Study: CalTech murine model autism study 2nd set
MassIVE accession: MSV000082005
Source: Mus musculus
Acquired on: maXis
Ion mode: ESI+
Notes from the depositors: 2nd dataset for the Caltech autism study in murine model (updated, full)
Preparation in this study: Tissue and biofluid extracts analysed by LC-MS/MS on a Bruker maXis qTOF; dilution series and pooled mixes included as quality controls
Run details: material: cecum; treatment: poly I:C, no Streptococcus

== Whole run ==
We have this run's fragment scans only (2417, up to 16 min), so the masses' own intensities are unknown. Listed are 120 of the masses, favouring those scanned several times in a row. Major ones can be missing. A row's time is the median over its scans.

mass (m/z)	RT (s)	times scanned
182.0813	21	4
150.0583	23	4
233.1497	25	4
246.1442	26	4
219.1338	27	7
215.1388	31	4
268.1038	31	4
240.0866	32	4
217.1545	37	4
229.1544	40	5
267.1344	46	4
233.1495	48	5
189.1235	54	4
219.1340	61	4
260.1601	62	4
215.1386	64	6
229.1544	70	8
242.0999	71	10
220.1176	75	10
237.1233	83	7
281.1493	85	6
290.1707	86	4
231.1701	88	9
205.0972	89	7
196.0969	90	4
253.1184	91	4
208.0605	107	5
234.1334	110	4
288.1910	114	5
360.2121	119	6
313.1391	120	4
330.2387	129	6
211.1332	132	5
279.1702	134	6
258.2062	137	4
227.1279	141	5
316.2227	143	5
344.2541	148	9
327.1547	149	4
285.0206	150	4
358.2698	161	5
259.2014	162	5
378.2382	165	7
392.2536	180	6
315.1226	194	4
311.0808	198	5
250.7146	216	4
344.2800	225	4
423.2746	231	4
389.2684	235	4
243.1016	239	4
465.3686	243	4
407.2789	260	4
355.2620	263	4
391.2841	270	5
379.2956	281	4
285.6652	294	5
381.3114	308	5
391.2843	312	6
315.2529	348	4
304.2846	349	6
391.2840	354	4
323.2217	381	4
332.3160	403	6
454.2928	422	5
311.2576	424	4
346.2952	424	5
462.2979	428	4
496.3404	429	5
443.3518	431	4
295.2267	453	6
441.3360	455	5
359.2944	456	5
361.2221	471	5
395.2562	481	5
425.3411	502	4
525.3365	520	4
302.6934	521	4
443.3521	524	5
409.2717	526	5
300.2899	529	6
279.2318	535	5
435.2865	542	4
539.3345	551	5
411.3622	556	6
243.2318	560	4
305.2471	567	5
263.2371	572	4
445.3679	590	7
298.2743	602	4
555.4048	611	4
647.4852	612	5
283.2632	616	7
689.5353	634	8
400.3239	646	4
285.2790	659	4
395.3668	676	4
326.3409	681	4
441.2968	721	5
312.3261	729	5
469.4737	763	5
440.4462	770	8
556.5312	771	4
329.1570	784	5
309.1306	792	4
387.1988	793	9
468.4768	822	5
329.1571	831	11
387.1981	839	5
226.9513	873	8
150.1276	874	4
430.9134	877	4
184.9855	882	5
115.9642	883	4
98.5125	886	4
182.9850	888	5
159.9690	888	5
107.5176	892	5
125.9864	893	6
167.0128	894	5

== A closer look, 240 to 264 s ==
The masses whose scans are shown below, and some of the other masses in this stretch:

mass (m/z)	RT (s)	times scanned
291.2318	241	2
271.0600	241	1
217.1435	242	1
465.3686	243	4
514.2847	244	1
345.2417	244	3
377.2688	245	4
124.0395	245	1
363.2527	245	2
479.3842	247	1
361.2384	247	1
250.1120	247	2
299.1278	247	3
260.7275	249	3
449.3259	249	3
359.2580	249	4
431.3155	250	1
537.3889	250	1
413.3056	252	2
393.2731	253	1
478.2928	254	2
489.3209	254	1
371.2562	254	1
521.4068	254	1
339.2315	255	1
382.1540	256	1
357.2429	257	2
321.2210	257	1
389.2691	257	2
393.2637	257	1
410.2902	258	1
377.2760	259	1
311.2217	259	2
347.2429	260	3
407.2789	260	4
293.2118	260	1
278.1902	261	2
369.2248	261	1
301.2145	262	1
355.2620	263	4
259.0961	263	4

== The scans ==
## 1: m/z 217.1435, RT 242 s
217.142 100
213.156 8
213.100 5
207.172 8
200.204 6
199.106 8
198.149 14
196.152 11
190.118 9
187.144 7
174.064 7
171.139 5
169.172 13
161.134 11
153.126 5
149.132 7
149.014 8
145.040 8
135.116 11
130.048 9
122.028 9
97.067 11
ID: Tentative composition C11H21O4+. A better scan would help confirm this.

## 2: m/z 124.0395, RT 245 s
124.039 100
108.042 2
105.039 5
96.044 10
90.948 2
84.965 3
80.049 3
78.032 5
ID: [M+H]+ of C6H5NO2; best candidate, uncertain: nicotinic acid, O=C(O)c1cccnc1.

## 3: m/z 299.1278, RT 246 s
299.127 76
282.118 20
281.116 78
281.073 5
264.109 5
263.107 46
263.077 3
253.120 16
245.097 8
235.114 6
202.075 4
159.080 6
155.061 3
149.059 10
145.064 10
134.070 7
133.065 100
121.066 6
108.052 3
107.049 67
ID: Level 2: Enterolactone | C18H18O4 | [M+H]+ | O=C1OCC(Cc2cccc(O)c2)C1Cc1cccc(O)c1 Isomers are not excluded.
Annotated peaks:
107.049 = C7H7O+ from *Cc1cccc(O)c1
121.066 = C8H9O+
133.065 = C9H9O+
145.064 = C10H9O+
149.059 = C9H9O2+
159.080 = C11H11O+
245.097 = C18H13O+ loss of 3 H2O
263.107 = C18H15O2+ loss of 2 H2O
281.116 = C18H17O3+ loss of H2O
299.127 = precursor

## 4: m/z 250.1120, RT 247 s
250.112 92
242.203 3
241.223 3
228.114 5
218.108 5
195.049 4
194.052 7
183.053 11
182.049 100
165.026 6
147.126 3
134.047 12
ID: Mass differences fit C5H8 to 182.049. By mass alone: 134.047 C5H4N5+. Candidate ion formulas, none certain: C11H16N5S+ 0.20. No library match.

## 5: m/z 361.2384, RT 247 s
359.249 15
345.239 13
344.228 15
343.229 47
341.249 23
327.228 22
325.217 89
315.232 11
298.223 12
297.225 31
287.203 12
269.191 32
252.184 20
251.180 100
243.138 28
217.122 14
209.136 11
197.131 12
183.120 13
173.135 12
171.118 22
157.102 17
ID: Mass differences fit H2O to 343.229, 2 H2O to 325.217. No confident formula. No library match.

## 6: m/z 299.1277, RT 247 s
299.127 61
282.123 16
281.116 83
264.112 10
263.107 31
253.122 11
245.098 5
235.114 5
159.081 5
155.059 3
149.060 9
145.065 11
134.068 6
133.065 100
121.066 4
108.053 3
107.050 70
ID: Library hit: Enterolactone; C18H18O4; [M+H]+; c1ccc(CC2COC(=O)C2Cc2cccc(O)c2)cc1O. Regioisomers cannot be ruled out by MS2. (Furanoid lignans).
Annotated peaks:
107.050 = C7H7O+ from *Cc1cccc(O)c1
133.065 = C9H9O+
145.065 = C10H9O+
149.060 = C9H9O2+
159.081 = C11H11O+
263.107 = C18H15O2+ loss of 2 H2O
281.116 = C18H17O3+ loss of H2O
299.127 = precursor

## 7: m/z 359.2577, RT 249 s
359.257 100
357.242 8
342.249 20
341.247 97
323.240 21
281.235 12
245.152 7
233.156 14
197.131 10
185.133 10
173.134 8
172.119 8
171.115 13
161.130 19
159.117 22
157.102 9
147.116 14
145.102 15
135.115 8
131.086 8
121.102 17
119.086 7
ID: Composition C23H35O3+; not identified further. Likely class: Steroids and steroid derivatives.
Annotated peaks:
119.086 = C9H11+
121.102 = C9H13+
131.086 = C10H11+
145.102 = C11H13+
147.116 = C11H15+
159.117 = C12H15+
185.133 = C14H17+
341.247 = C23H33O2+ loss of H2O
359.257 = precursor

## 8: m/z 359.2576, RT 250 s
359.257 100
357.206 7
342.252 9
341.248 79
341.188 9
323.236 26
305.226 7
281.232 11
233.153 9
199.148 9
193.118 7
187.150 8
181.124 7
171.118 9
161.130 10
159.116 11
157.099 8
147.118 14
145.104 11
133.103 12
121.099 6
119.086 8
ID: Composition C23H35O3+; not identified further.
Annotated peaks:
119.086 = C9H11+
147.118 = C11H15+
171.118 = C13H15+
199.148 = C15H19+
233.153 = C15H21O2+
305.226 = C23H29+ loss of 3 H2O
323.236 = C23H31O+ loss of 2 H2O
341.248 = C23H33O2+ loss of H2O
359.257 = precursor

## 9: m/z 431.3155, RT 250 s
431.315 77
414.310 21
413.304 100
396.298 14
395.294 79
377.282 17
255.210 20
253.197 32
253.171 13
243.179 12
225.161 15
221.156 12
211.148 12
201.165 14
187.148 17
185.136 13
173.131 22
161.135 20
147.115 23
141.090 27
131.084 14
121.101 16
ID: Composition C27H43O4+; not identified further.
Annotated peaks:
121.101 = C9H13+
141.090 = C8H13O2+
173.131 = C13H17+
187.148 = C14H19+
211.148 = C16H19+
255.210 = C19H27+
395.294 = C27H39O2+ loss of 2 H2O
413.304 = C27H41O3+ loss of H2O
431.315 = precursor

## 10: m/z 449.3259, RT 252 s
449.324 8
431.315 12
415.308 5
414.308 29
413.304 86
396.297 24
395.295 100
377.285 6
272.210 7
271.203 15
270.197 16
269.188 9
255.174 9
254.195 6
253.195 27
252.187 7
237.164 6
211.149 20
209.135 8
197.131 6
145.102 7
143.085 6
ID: Composition C27H45O5+; not identified further. Likely class: Steroids and steroid derivatives.
Annotated peaks:
143.085 = C11H11+
145.102 = C11H13+
211.149 = C16H19+
237.164 = C18H21+
270.197 = C19H26O+•
377.285 = C27H37O+
395.295 = C27H39O2+ loss of 3 H2O
413.304 = C27H41O3+ loss of 2 H2O
431.315 = C27H43O4+ loss of H2O
449.324 = precursor
Ranked candidates for C27H46O6 [M+H-H2O]+:
CC(CCCC(C)C1C(O)CC2C3C(O)CC4CC(O)CCC4(C)C3CC(O)C21C)C(=O)O, p=0.10
not listed, p=0.90

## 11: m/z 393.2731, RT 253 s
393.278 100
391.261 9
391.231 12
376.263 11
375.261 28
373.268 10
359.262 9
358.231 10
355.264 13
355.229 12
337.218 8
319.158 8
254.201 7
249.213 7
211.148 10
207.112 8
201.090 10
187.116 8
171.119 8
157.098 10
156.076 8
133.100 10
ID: Mass differences fit HF to 373.268. No confident formula. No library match.

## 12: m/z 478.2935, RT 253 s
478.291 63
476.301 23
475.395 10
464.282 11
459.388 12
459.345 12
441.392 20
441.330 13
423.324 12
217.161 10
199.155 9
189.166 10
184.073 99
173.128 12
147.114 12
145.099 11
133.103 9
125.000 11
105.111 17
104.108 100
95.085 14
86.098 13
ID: Lipid: LPC 15:2 (C23H44NO7P, [M+H]+).
Annotated peaks:
95.085 = C7H11+
104.108 = C5H14NO+
125.000 = C2H6O4P+
184.073 = C5H15NO4P+
478.291 = precursor

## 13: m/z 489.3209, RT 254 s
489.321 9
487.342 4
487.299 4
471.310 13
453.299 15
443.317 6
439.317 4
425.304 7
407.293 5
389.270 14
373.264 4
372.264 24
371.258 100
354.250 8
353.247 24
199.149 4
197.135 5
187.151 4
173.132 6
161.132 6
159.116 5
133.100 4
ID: Composition C29H45O6+; not identified further.
Annotated peaks:
159.116 = C12H15+
161.132 = C12H17+
173.132 = C13H17+
353.247 = C24H33O2+
371.258 = C24H35O3+
389.270 = C24H37O4+
425.304 = C28H41O3+ loss of CH2O2 + H2O
443.317 = C28H43O4+ loss of CH2O2
453.299 = C29H41O4+ loss of 2 H2O
471.310 = C29H43O5+ loss of H2O
489.321 = precursor

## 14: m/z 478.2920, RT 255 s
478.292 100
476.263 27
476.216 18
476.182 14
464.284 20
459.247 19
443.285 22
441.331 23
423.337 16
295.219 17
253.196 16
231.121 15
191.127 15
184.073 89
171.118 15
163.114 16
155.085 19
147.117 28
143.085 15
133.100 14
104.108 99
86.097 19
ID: Fragments are those of a lysophosphatidylcholine. Mass fits LPC 15:2, C23H44NO7P, as [M+H]+.
Annotated peaks:
86.097 = C5H12N+
143.085 = C11H11+
147.117 = C11H15+
155.085 = C12H11+
171.118 = C13H15+
184.073 = C5H15NO4P+
191.127 = C9H19O4+
253.196 = C19H25+
478.292 = precursor

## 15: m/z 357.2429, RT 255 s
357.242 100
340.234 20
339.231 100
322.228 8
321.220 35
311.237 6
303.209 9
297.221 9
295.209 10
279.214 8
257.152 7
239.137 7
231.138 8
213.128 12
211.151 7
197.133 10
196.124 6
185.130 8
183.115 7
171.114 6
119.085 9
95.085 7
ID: Composition C23H33O3+; not identified further.
Annotated peaks:
95.085 = C7H11+
119.085 = C9H11+
197.133 = C15H17+
213.128 = C15H17O+
231.138 = C15H19O2+
297.221 = C21H29O+ loss of C2H4O2
311.237 = C22H31O+ loss of CH2O2
339.231 = C23H31O2+ loss of H2O
357.242 = precursor

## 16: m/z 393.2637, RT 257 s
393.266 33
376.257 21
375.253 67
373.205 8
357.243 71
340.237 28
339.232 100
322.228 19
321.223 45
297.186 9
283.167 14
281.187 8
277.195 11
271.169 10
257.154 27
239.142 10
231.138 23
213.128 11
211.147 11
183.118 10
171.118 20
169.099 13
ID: Tentatively CC(CC(=O)O)C1CCC2C3C(=O)CC4CC(O)CCC4(C)C3CC(O)C12C or a related isomer (C23H36O5, [M+H]+). Likely class: Steroids and steroid derivatives.
Annotated peaks:
171.118 = C13H15+
213.128 = C15H17O+
231.138 = C15H19O2+
277.195 = C21H25+
297.186 = C20H25O2+
339.232 = C23H31O2+ loss of 3 H2O
357.243 = C23H33O3+ loss of 2 H2O
375.253 = C23H35O4+ loss of H2O
393.266 = precursor
Ranked candidates for C23H36O5 [M+H]+:
CC(CC(=O)O)C1CCC2C3C(=O)CC4CC(O)CCC4(C)C3CC(O)C12C, p=0.40
20,22-dihydrodigoxigenin, CC12CCC(O)CC1CCC1C2CC(O)C2(C)C(C3COC(=O)C3)CCC12O, p=0.06
not listed, p=0.54

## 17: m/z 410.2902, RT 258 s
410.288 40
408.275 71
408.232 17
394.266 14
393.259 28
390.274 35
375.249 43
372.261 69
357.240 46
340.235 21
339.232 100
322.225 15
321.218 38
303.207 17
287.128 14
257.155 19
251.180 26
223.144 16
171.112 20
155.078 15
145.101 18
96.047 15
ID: Comes out with scan 16, and the two masses fit one molecule, C23H36O5, as [M+H]+ there and [M+NH4]+ here. So this ion is probably C23H40NO5+.

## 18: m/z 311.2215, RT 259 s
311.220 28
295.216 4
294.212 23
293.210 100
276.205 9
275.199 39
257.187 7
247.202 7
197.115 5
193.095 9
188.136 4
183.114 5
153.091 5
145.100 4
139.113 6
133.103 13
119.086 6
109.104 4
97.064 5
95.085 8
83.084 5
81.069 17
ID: Composition C18H31O4+; not identified further. A better scan would help confirm this.

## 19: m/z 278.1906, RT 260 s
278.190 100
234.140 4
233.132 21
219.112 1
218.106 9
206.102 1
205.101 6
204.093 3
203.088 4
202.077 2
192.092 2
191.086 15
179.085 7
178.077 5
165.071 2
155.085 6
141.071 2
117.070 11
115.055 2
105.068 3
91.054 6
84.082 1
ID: Composition C20H24N+; not identified further. Likely class: Dibenzocycloheptenes.
Annotated peaks:
91.054 = C7H7+
115.055 = C9H7+
117.070 = C9H9+
141.071 = C11H9+
155.085 = C12H11+
179.085 = C14H11+ loss of C6H13N
191.086 = C15H11+ loss of C5H13N
204.093 = C16H12+•
205.101 = C16H13+ loss of C4H11N
233.132 = C18H17+ loss of C2H7N
234.140 = C18H18+•
278.190 = precursor

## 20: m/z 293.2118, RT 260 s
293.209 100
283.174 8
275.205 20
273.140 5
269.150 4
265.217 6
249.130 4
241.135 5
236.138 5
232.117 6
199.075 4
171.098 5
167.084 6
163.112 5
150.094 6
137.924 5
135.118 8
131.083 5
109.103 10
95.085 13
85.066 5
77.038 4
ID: Composition C18H29O3+; not identified further. A better scan would help confirm this.

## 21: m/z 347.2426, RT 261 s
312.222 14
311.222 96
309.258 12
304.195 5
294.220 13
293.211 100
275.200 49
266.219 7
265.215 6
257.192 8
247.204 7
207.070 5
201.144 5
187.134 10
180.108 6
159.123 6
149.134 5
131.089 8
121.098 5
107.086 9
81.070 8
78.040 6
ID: C18H35O6+; most likely C18H34O6 as [M+H]+. No structure assigned. Likely class: Fatty Acyls.
Annotated peaks:
81.070 = C6H9+
107.086 = C8H11+
275.200 = C18H27O2+
293.211 = C18H29O3+ loss of 3 H2O
311.222 = C18H31O4+ loss of 2 H2O
Ranked candidates for C18H34O6 [M+H]+:
Phloionic acid, O=C(O)CCCCCCCC(O)C(O)CCCCCCCC(=O)O, p=0.46
13-(2,3-dihydroxycyclopentyl)-6,7-dihydroxytridecanoic acid, O=C(O)CCCCC(O)C(O)CCCCCCC1CCC(O)C1O, p=0.03
not listed, p=0.51

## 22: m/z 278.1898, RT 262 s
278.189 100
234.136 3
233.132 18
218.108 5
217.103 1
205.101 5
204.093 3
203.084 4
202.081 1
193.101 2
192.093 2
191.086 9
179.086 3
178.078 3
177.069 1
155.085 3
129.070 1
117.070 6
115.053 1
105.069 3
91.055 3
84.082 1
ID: Composition C20H24N+; not identified further.
Annotated peaks:
91.055 = C7H7+
105.069 = C8H9+
115.053 = C9H7+
117.070 = C9H9+
129.070 = C10H9+
155.085 = C12H11+
178.078 = C14H10+•
179.086 = C14H11+ loss of C6H13N
191.086 = C15H11+ loss of C5H13N
193.101 = C15H13+ loss of C5H11N
204.093 = C16H12+•
205.101 = C16H13+ loss of C4H11N
218.108 = C17H14+•
233.132 = C18H17+ loss of C2H7N
278.189 = precursor

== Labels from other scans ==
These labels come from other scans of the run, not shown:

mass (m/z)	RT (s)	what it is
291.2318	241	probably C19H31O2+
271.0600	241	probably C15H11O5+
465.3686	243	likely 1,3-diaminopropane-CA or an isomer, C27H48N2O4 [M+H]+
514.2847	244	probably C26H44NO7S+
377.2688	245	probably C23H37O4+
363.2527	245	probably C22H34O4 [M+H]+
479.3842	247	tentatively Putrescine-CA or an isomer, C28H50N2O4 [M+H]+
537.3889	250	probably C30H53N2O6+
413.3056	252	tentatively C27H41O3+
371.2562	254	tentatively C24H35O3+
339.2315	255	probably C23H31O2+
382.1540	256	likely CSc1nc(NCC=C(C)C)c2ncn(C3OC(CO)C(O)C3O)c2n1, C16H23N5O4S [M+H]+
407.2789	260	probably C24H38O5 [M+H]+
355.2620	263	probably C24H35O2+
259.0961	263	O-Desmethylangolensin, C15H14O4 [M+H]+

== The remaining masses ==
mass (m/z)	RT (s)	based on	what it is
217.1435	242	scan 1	tentatively C11H21O4+
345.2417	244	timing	probably [M+H-H2O]+ of the molecule that gives 363.2527 (C22H34O4)
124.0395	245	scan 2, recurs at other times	tentatively nicotinic acid, C6H5NO2 [M+H]+ (perhaps background, or a peak's tail)
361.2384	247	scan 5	no label
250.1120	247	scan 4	no label
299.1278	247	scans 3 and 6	putatively Enterolactone, C18H18O4 [M+H]+
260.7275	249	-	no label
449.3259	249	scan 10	C27H45O5+
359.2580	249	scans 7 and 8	C23H35O3+
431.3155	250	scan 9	C27H43O4+
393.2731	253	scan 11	no label
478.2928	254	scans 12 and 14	LPC 15:2, C23H44NO7P [M+H]+
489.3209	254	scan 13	C29H45O6+
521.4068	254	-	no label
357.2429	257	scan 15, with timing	probably [M+H-2H2O]+ of the molecule that gives 393.2637 (C23H36O5)
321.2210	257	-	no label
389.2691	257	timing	probably [M+H-H2O]+ of the molecule that gives 407.2789 (C24H38O5)
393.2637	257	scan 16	tentatively CC(CC(=O)O)C1CCC2C3C(=O)CC4CC(O)CCC4(C)C3CC(O)C12C or an isomer, C23H36O5 [M+H]+
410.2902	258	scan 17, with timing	probably [M+NH4]+ of the molecule that gives 393.2637 (C23H36O5)
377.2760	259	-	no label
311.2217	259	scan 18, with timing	probably [M+H-2H2O]+ of the molecule that gives 347.2429 (C18H34O6)
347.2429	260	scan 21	probably C18H34O6 [M+H]+
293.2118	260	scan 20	probably C18H29O3+
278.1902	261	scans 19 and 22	C20H24N+
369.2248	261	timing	probably [M+Na]+ of the molecule that gives 347.2429 (C18H34O6)
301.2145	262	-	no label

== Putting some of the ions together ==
- At 245 s, 2 masses probably come from one molecule, C22H34O4: 363.2527 [M+H]+ and 345.2417 [M+H-H2O]+.
- At 257 s, 3 masses probably come from one molecule, tentatively CC(CC(=O)O)C1CCC2C3C(=O)CC4CC(O)CCC4(C)C3CC(O)C12C or an isomer (C23H36O5): 393.2637 [M+H]+, 410.2902 [M+NH4]+ and 357.2429 [M+H-2H2O]+.
- At 260 s, 3 masses probably come from one molecule, C18H34O6: 347.2429 [M+H]+, 369.2248 [M+Na]+ and 311.2217 [M+H-2H2O]+.
- At 260 s, 2 masses probably come from one molecule, C24H38O5: 407.2789 [M+H]+ and 389.2691 [M+H-H2O]+.